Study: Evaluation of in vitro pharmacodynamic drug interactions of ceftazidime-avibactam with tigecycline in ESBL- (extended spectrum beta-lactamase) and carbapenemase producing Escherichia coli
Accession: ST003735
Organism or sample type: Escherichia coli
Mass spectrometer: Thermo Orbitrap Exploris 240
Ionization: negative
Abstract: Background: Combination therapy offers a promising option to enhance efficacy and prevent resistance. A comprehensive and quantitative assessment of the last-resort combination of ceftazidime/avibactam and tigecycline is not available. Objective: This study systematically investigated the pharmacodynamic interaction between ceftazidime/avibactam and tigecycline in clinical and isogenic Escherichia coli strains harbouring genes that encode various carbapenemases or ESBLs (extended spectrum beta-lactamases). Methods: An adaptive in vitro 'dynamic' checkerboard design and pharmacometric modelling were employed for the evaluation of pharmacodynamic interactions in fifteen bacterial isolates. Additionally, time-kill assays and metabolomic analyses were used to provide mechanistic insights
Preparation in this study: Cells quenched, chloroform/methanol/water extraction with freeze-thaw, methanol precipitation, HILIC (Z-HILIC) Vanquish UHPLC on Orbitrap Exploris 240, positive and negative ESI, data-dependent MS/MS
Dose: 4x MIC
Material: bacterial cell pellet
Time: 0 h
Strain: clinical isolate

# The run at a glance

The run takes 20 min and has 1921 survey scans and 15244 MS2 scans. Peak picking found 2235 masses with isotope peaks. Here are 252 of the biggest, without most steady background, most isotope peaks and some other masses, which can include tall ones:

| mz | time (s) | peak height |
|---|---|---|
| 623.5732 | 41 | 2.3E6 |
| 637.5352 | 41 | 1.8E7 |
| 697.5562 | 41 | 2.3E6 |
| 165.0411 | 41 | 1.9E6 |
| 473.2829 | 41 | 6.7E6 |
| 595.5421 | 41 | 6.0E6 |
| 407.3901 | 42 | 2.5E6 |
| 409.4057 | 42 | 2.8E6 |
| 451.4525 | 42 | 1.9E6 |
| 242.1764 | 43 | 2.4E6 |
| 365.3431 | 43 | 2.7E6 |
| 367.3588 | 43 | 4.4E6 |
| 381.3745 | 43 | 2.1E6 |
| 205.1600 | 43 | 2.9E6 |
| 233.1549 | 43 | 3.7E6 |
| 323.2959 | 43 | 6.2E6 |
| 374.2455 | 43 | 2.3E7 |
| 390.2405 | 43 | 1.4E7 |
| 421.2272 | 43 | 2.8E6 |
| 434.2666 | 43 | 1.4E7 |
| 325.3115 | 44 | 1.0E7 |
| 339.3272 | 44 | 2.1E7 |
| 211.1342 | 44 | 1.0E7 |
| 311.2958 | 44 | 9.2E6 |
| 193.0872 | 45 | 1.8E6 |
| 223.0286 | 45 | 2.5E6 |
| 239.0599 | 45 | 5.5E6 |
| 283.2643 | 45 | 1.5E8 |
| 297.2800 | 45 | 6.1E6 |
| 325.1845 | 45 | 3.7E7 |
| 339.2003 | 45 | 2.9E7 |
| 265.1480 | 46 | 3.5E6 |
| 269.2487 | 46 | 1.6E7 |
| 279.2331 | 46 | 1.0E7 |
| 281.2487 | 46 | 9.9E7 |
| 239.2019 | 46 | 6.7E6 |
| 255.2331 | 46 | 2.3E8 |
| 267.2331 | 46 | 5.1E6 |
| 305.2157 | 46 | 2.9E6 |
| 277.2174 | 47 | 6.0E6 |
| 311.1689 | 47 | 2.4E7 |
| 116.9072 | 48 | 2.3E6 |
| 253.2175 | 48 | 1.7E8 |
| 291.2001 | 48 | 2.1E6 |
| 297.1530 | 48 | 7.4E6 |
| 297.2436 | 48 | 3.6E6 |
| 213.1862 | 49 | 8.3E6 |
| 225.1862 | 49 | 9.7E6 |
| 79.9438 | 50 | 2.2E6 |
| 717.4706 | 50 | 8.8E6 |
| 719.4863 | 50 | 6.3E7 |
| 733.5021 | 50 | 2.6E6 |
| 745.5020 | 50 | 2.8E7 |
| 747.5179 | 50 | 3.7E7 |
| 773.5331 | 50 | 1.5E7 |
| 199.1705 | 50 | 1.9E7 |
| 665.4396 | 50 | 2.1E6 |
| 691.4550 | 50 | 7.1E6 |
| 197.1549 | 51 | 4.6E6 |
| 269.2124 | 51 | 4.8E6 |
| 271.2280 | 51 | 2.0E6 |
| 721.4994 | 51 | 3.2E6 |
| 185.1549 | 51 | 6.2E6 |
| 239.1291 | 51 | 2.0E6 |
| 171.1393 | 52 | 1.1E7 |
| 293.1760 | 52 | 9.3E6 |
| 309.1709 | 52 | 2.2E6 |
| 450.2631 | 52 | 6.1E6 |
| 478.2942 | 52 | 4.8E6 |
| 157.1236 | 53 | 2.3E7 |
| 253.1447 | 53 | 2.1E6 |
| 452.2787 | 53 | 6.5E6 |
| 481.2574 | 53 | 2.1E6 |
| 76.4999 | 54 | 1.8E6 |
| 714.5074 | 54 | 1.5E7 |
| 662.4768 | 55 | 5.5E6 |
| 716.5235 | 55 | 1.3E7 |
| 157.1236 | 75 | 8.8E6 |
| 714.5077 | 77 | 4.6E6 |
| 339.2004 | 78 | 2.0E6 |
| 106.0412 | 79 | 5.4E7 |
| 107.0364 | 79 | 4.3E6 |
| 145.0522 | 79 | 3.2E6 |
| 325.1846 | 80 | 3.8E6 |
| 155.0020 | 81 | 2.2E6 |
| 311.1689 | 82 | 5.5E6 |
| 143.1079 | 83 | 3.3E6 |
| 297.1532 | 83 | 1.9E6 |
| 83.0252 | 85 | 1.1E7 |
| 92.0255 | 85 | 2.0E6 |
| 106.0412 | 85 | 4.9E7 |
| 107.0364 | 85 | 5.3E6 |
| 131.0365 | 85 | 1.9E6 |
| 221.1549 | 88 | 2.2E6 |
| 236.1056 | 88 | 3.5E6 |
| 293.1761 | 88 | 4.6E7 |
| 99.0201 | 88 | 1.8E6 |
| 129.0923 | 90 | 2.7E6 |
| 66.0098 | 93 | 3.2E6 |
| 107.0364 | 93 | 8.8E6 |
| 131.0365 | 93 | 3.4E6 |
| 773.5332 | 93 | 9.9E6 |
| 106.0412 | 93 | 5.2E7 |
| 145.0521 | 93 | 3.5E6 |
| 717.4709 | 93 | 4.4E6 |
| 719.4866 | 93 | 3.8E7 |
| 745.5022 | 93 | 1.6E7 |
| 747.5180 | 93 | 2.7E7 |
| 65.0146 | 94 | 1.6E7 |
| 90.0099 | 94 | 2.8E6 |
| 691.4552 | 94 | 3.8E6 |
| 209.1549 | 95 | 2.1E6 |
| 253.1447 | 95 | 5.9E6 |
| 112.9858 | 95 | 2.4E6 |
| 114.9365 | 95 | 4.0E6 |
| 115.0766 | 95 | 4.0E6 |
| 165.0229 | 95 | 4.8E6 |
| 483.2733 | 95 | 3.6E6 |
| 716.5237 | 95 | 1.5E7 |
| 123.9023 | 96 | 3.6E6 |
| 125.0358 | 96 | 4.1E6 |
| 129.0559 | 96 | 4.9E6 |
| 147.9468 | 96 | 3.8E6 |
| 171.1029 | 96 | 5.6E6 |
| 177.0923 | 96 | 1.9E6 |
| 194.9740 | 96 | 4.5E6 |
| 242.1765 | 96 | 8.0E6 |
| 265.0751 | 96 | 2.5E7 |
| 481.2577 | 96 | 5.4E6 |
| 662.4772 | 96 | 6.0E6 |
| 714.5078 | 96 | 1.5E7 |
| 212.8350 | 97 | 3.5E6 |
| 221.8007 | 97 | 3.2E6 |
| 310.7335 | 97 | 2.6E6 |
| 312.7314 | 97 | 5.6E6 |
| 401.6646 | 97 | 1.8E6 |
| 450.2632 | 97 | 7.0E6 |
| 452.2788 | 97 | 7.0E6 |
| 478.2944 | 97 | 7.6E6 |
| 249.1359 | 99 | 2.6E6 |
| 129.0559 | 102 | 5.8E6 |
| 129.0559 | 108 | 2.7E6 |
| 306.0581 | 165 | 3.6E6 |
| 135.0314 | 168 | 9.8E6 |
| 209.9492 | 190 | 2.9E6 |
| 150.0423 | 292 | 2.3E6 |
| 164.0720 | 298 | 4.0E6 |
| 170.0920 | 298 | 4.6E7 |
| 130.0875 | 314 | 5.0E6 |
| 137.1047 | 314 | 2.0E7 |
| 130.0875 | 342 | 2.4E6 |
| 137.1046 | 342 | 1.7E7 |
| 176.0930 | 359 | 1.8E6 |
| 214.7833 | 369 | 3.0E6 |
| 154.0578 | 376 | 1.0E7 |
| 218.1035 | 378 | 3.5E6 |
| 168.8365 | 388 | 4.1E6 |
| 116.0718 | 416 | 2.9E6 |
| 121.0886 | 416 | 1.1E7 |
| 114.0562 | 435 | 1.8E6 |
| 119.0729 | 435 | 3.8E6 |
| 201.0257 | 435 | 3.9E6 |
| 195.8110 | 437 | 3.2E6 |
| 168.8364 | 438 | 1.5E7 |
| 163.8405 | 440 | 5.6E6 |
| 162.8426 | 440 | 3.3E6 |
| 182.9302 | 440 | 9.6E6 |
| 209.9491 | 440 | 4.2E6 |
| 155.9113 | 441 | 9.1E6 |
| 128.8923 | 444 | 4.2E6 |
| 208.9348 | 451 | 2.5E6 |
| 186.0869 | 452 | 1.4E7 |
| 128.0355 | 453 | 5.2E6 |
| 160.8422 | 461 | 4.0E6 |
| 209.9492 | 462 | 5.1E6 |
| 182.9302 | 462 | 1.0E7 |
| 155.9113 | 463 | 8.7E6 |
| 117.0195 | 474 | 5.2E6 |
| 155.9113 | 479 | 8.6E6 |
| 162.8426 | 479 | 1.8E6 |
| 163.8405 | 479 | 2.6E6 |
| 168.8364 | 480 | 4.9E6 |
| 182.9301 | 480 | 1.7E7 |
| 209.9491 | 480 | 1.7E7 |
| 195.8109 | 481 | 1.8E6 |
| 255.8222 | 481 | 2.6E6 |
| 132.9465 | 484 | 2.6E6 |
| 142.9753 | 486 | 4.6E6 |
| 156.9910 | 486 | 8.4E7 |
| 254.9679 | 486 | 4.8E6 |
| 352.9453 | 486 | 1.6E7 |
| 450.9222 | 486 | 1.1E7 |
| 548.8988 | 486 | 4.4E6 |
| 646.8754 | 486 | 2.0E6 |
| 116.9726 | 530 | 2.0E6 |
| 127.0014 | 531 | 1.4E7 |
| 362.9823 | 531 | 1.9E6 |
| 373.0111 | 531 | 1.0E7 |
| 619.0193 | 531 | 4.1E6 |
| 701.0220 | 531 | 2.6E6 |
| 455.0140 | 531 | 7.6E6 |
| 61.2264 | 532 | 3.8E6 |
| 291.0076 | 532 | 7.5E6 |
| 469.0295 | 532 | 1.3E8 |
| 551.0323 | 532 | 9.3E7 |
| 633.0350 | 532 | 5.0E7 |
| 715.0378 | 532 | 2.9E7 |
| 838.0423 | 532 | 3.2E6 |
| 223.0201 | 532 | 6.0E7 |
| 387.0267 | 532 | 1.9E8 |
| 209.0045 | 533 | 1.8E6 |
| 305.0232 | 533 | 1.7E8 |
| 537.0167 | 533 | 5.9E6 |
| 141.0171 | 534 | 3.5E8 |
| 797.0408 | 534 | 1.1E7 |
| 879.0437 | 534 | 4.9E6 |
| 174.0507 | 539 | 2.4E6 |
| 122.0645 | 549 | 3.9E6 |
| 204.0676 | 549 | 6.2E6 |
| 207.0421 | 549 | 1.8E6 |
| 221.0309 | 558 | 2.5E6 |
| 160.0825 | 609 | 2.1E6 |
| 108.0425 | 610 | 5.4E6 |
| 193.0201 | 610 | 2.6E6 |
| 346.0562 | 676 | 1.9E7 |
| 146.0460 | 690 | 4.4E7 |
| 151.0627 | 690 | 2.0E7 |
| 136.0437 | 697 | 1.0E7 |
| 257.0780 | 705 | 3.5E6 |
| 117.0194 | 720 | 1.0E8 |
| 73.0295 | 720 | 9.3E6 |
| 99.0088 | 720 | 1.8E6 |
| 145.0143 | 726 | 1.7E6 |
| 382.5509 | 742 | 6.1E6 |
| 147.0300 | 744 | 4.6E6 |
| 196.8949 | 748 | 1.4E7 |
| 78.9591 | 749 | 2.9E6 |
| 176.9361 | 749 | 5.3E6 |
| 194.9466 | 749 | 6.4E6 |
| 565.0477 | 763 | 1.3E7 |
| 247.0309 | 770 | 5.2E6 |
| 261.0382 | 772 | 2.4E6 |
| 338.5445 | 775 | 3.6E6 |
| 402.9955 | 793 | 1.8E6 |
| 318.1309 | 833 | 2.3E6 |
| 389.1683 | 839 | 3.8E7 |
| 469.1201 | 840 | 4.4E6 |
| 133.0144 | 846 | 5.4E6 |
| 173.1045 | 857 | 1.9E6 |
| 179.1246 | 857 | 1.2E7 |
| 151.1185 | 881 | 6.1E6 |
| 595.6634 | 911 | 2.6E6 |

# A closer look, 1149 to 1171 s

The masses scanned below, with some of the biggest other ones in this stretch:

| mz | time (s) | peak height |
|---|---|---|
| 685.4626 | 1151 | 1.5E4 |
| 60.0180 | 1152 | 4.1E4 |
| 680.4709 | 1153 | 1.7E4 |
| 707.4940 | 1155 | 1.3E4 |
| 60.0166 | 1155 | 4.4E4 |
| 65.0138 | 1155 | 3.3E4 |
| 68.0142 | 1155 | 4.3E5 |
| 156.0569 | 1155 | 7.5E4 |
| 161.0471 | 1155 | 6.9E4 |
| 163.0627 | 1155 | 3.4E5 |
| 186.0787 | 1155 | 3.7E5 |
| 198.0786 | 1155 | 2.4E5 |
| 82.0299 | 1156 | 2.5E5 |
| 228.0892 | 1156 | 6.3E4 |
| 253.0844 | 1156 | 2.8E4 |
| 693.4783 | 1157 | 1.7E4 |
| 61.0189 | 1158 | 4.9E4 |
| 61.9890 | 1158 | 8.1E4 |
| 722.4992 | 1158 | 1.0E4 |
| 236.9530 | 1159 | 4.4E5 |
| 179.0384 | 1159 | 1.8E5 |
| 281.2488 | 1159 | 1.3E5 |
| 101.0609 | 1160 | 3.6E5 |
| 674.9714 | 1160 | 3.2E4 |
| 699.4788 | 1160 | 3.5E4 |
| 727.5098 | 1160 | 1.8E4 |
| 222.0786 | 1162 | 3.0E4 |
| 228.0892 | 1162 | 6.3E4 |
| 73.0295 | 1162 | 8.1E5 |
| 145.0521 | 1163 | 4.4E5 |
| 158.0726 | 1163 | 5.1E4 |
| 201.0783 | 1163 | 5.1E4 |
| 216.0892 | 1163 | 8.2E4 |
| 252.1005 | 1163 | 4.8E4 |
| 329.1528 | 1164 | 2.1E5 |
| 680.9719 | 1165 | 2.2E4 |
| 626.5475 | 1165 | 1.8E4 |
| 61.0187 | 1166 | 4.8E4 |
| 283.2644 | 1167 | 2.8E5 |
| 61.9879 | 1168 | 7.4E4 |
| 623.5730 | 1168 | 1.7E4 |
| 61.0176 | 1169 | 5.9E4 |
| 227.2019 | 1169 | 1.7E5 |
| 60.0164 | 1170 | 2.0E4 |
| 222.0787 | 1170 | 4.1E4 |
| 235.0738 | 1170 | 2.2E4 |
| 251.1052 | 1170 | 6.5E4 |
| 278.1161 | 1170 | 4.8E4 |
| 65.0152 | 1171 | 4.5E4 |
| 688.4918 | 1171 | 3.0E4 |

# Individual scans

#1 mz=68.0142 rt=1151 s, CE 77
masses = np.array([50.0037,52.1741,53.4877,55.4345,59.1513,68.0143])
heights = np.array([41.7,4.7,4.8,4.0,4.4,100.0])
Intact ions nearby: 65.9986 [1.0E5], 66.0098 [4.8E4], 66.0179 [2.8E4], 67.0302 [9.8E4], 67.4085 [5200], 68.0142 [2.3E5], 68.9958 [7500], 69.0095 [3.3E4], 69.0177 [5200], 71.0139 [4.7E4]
C3H2NO-; most likely C3H3NO as [M-H]-. No structure assigned. This scan alone may not settle the call.
Peak assignments:
50.0037 C3N- (loss of H2O)
68.0143 C3H2NO- (precursor)

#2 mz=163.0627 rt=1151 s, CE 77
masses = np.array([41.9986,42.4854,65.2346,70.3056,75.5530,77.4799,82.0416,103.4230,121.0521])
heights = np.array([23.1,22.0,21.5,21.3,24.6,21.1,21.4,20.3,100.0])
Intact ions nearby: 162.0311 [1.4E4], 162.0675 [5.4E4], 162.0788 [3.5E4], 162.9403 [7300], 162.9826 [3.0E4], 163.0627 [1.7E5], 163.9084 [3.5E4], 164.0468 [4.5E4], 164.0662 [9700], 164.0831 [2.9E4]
C7H7N4O-; most likely C7H8N4O as [M-H]-. No structure assigned.
Peak assignments:
41.9986 CNO-
82.0416 C3H4N3- (loss of C4H3NO)
121.0521 C5H5N4- (loss of C2H2O)

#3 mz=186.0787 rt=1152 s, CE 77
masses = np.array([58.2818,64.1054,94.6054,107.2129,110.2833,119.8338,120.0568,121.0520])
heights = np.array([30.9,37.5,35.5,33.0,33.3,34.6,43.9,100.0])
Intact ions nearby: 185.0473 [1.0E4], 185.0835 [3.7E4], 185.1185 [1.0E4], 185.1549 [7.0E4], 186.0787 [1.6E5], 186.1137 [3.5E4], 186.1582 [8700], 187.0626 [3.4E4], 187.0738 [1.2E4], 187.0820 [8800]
Tentative composition C9H8N5-. Much of the strong signal is not assigned to this ion.

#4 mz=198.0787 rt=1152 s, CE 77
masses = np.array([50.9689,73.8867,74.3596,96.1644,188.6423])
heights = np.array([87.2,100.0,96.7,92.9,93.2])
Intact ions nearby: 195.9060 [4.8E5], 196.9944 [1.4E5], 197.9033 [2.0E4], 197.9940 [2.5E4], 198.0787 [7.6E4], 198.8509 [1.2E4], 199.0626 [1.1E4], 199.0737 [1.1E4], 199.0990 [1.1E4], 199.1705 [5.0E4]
Ion formula C10H8N5-; adduct and structure open. This scan alone may not settle the call. Much of the strong signal is not assigned to this ion.

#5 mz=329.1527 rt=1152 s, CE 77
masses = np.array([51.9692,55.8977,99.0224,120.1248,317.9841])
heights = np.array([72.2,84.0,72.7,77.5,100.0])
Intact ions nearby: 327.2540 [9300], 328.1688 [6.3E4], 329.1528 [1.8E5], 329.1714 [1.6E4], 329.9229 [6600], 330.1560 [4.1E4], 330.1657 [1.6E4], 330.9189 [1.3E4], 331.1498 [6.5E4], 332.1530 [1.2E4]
Tentative composition C17H26ClO4-. This scan alone may not settle the call. Much of the strong signal is not assigned to this ion.

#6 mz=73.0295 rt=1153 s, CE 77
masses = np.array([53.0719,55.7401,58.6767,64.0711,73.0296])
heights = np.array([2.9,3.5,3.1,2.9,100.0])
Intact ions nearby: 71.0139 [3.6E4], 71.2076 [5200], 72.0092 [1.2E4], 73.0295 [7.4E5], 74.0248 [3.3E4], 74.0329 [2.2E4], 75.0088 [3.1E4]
Tentative composition C3H5O2-. This scan alone may not settle the call.

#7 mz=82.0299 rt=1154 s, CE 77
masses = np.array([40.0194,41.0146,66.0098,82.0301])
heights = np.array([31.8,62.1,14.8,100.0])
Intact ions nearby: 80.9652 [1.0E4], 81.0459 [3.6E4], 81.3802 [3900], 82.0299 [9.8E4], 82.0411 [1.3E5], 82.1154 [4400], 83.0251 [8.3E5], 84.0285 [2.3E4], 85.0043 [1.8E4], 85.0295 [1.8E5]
Tentative composition C4H4NO-. This scan alone may not settle the call. The spectrum may be mixed.

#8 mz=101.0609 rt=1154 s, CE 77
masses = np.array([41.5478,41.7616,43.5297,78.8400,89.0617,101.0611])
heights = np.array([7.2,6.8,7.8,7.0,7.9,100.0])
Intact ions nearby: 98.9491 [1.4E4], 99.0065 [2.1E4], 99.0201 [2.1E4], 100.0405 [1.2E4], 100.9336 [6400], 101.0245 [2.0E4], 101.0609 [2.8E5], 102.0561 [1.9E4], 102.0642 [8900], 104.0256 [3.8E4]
Ion formula C5H9O2-; adduct and structure open. This scan alone may not settle the call.

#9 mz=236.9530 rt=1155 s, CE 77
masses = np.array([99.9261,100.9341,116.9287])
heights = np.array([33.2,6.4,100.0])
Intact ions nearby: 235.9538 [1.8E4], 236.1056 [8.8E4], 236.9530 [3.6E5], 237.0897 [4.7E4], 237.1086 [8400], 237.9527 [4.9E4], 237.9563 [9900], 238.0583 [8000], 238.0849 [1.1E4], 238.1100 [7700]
Likely inorganic or metal-containing ion. This scan alone may not settle the call.

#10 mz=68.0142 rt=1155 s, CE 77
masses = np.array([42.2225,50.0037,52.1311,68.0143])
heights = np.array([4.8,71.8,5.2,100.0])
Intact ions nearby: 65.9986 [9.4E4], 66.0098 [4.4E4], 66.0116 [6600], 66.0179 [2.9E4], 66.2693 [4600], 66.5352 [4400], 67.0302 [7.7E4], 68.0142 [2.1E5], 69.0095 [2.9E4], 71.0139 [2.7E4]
C3H2NO-; most likely C3H3NO as [M-H]-. No structure assigned. This scan alone may not settle the call.
Chance of each structure for C3H3NO [M-H]-:
2-aminocycloprop-2-en-1-one, Nc1cc1=O (0.18)
Propiolamide, C#CC(N)=O (0.06)
2-hydroxyprop-2-enenitrile, C=C(O)C#N (0.03)
other (0.73)
Peak assignments:
50.0037 C3N- (loss of H2O)
68.0143 C3H2NO- (precursor)

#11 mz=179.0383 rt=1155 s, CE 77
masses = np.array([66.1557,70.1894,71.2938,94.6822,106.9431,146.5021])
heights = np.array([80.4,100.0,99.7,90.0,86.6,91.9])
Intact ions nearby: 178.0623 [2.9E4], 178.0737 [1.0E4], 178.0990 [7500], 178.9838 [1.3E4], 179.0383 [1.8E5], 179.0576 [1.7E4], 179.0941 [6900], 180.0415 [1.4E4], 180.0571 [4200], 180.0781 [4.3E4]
Tentative composition C6H11O4S-. This scan alone may not settle the call. Much of the strong signal is not assigned to this ion.

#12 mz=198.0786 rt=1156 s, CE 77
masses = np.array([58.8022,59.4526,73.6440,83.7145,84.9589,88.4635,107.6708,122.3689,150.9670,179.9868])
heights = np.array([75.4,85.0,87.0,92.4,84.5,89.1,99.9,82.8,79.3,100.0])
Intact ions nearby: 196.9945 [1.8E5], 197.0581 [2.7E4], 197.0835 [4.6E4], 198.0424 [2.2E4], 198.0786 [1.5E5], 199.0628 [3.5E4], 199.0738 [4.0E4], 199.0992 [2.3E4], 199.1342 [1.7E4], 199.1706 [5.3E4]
Ion formula C10H8N5-; adduct and structure open. This scan alone may not settle the call. Much of the strong signal is not assigned to this ion.

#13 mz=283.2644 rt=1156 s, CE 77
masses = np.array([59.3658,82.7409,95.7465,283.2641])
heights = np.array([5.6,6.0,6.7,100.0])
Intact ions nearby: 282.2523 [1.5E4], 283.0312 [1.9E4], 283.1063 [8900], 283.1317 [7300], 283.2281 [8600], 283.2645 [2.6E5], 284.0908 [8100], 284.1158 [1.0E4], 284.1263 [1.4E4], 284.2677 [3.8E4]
Tentative composition C18H35O2-. This scan alone may not settle the call.

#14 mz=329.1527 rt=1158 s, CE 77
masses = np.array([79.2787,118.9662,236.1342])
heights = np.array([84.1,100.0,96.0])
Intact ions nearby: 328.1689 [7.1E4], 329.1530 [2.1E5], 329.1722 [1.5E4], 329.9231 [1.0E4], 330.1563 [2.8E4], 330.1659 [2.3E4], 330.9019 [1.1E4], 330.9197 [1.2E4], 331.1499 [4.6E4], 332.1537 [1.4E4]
Tentative composition C17H26ClO4-. This scan alone may not settle the call. Much of the strong signal is not assigned to this ion.

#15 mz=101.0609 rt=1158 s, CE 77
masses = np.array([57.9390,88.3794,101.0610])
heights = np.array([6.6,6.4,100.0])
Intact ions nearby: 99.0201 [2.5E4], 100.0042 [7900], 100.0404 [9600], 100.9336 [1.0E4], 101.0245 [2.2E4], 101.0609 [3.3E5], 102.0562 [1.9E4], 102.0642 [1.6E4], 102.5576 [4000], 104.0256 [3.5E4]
Ion formula C5H9O2-; adduct and structure open. This scan alone may not settle the call.

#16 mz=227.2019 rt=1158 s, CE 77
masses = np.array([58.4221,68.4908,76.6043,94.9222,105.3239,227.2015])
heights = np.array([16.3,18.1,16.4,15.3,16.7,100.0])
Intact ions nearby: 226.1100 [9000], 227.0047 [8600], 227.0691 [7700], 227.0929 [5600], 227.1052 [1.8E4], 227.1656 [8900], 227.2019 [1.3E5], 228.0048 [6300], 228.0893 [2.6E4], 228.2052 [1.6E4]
Tentative composition C14H27O2-. This scan alone may not settle the call.

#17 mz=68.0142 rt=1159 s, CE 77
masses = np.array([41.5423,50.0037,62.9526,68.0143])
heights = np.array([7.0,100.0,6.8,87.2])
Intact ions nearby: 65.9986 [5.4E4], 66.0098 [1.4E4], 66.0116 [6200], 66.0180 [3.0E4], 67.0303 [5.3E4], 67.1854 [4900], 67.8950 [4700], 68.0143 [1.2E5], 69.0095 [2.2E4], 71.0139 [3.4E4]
C3H2NO-; most likely C3H3NO as [M-H]-. No structure assigned. This scan alone may not settle the call.
Chance of each structure for C3H3NO [M-H]-:
Propiolamide, C#CC(N)=O (0.09)
3-oxopropanenitrile, N#CCC=O (0.07)
2-aminocycloprop-2-en-1-one, Nc1cc1=O (0.06)
Acetyl cyanide, CC(=O)C#N (0.05)
other (0.73)
Peak assignments:
50.0037 C3N- (loss of H2O)
68.0143 C3H2NO- (precursor)

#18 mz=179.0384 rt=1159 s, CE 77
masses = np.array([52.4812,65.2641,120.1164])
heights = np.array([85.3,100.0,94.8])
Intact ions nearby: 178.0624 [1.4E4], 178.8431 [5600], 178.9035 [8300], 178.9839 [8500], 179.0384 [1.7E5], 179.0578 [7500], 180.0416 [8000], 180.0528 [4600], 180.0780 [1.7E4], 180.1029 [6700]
Tentative composition C6H11O4S-. This scan alone may not settle the call. Much of the strong signal is not assigned to this ion.

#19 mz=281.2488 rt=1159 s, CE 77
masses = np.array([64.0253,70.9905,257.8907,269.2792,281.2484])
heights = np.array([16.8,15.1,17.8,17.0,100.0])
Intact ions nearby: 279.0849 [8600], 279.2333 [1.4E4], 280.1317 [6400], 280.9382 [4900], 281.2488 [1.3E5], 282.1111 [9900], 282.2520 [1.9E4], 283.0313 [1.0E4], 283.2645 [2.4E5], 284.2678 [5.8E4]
Ion formula C18H33O2-; adduct and structure open.

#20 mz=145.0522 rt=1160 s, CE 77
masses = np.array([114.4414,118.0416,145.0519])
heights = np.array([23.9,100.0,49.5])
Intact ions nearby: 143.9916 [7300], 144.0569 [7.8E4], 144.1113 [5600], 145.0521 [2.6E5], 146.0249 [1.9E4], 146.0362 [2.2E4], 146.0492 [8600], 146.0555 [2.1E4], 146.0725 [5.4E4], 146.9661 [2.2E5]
C7H5N4-; most likely C7H6N4 as [M-H]-. No structure assigned. This scan alone may not settle the call.
Peak assignments:
118.0416 C6H4N3- (loss of HCN)
145.0519 C7H5N4- (precursor)

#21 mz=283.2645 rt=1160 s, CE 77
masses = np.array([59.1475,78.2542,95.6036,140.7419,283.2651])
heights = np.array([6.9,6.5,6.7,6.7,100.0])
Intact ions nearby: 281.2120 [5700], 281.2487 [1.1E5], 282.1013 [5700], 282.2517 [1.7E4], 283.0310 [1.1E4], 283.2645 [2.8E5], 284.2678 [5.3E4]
Ion formula C18H35O2-; adduct and structure open. This scan alone may not settle the call.

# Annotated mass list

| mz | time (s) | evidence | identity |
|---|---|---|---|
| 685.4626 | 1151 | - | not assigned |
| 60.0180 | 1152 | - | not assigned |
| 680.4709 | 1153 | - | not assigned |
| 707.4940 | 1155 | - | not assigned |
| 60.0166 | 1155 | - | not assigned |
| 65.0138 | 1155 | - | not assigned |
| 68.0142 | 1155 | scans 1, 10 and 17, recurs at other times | probably C3H3NO [M-H]- (perhaps background, or a peak's tail) |
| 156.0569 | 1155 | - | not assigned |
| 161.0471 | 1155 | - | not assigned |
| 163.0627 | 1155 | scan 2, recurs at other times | probably C7H8N4O [M-H]- (perhaps background, or a peak's tail) |
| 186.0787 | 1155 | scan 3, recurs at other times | tentatively C9H8N5- (the spectrum may be mixed) (perhaps background, or a peak's tail) |
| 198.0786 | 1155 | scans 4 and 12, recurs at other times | probably C10H8N5- (the spectrum may be mixed) (perhaps background, or a peak's tail) |
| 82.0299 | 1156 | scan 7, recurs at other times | tentatively C4H4NO- (the spectrum may be mixed) (perhaps background, or a peak's tail) |
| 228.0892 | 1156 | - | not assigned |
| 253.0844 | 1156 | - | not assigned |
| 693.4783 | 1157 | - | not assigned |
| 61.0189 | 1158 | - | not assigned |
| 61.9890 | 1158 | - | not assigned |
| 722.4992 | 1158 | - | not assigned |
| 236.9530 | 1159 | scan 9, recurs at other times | probably an inorganic or metal-containing ion (perhaps background, or a peak's tail) |
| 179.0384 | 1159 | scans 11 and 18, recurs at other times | tentatively C6H11O4S- (the spectrum may be mixed) (perhaps background, or a peak's tail) |
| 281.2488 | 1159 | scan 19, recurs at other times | probably C18H33O2- (perhaps background, or a peak's tail) |
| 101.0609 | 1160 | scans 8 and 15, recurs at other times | probably C5H9O2- (perhaps background, or a peak's tail) |
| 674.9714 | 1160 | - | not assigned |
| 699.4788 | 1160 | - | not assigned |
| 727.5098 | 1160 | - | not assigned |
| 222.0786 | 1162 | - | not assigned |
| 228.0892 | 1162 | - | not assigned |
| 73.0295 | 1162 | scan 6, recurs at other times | tentatively C3H5O2- (perhaps background, or a peak's tail) |
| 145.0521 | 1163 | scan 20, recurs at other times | probably C7H6N4 [M-H]- (perhaps background, or a peak's tail) |
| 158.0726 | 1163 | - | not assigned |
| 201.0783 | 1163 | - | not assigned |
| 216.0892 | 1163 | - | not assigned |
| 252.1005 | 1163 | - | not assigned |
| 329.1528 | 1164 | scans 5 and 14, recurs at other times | tentatively C17H26ClO4- (the spectrum may be mixed) (perhaps background, or a peak's tail) |
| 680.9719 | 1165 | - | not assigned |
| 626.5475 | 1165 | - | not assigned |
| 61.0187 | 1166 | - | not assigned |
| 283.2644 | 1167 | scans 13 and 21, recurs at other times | tentatively C18H35O2- (perhaps background, or a peak's tail) |
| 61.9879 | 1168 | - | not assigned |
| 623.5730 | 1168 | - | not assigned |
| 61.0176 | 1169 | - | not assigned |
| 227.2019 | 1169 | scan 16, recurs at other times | tentatively C14H27O2- (perhaps background, or a peak's tail) |
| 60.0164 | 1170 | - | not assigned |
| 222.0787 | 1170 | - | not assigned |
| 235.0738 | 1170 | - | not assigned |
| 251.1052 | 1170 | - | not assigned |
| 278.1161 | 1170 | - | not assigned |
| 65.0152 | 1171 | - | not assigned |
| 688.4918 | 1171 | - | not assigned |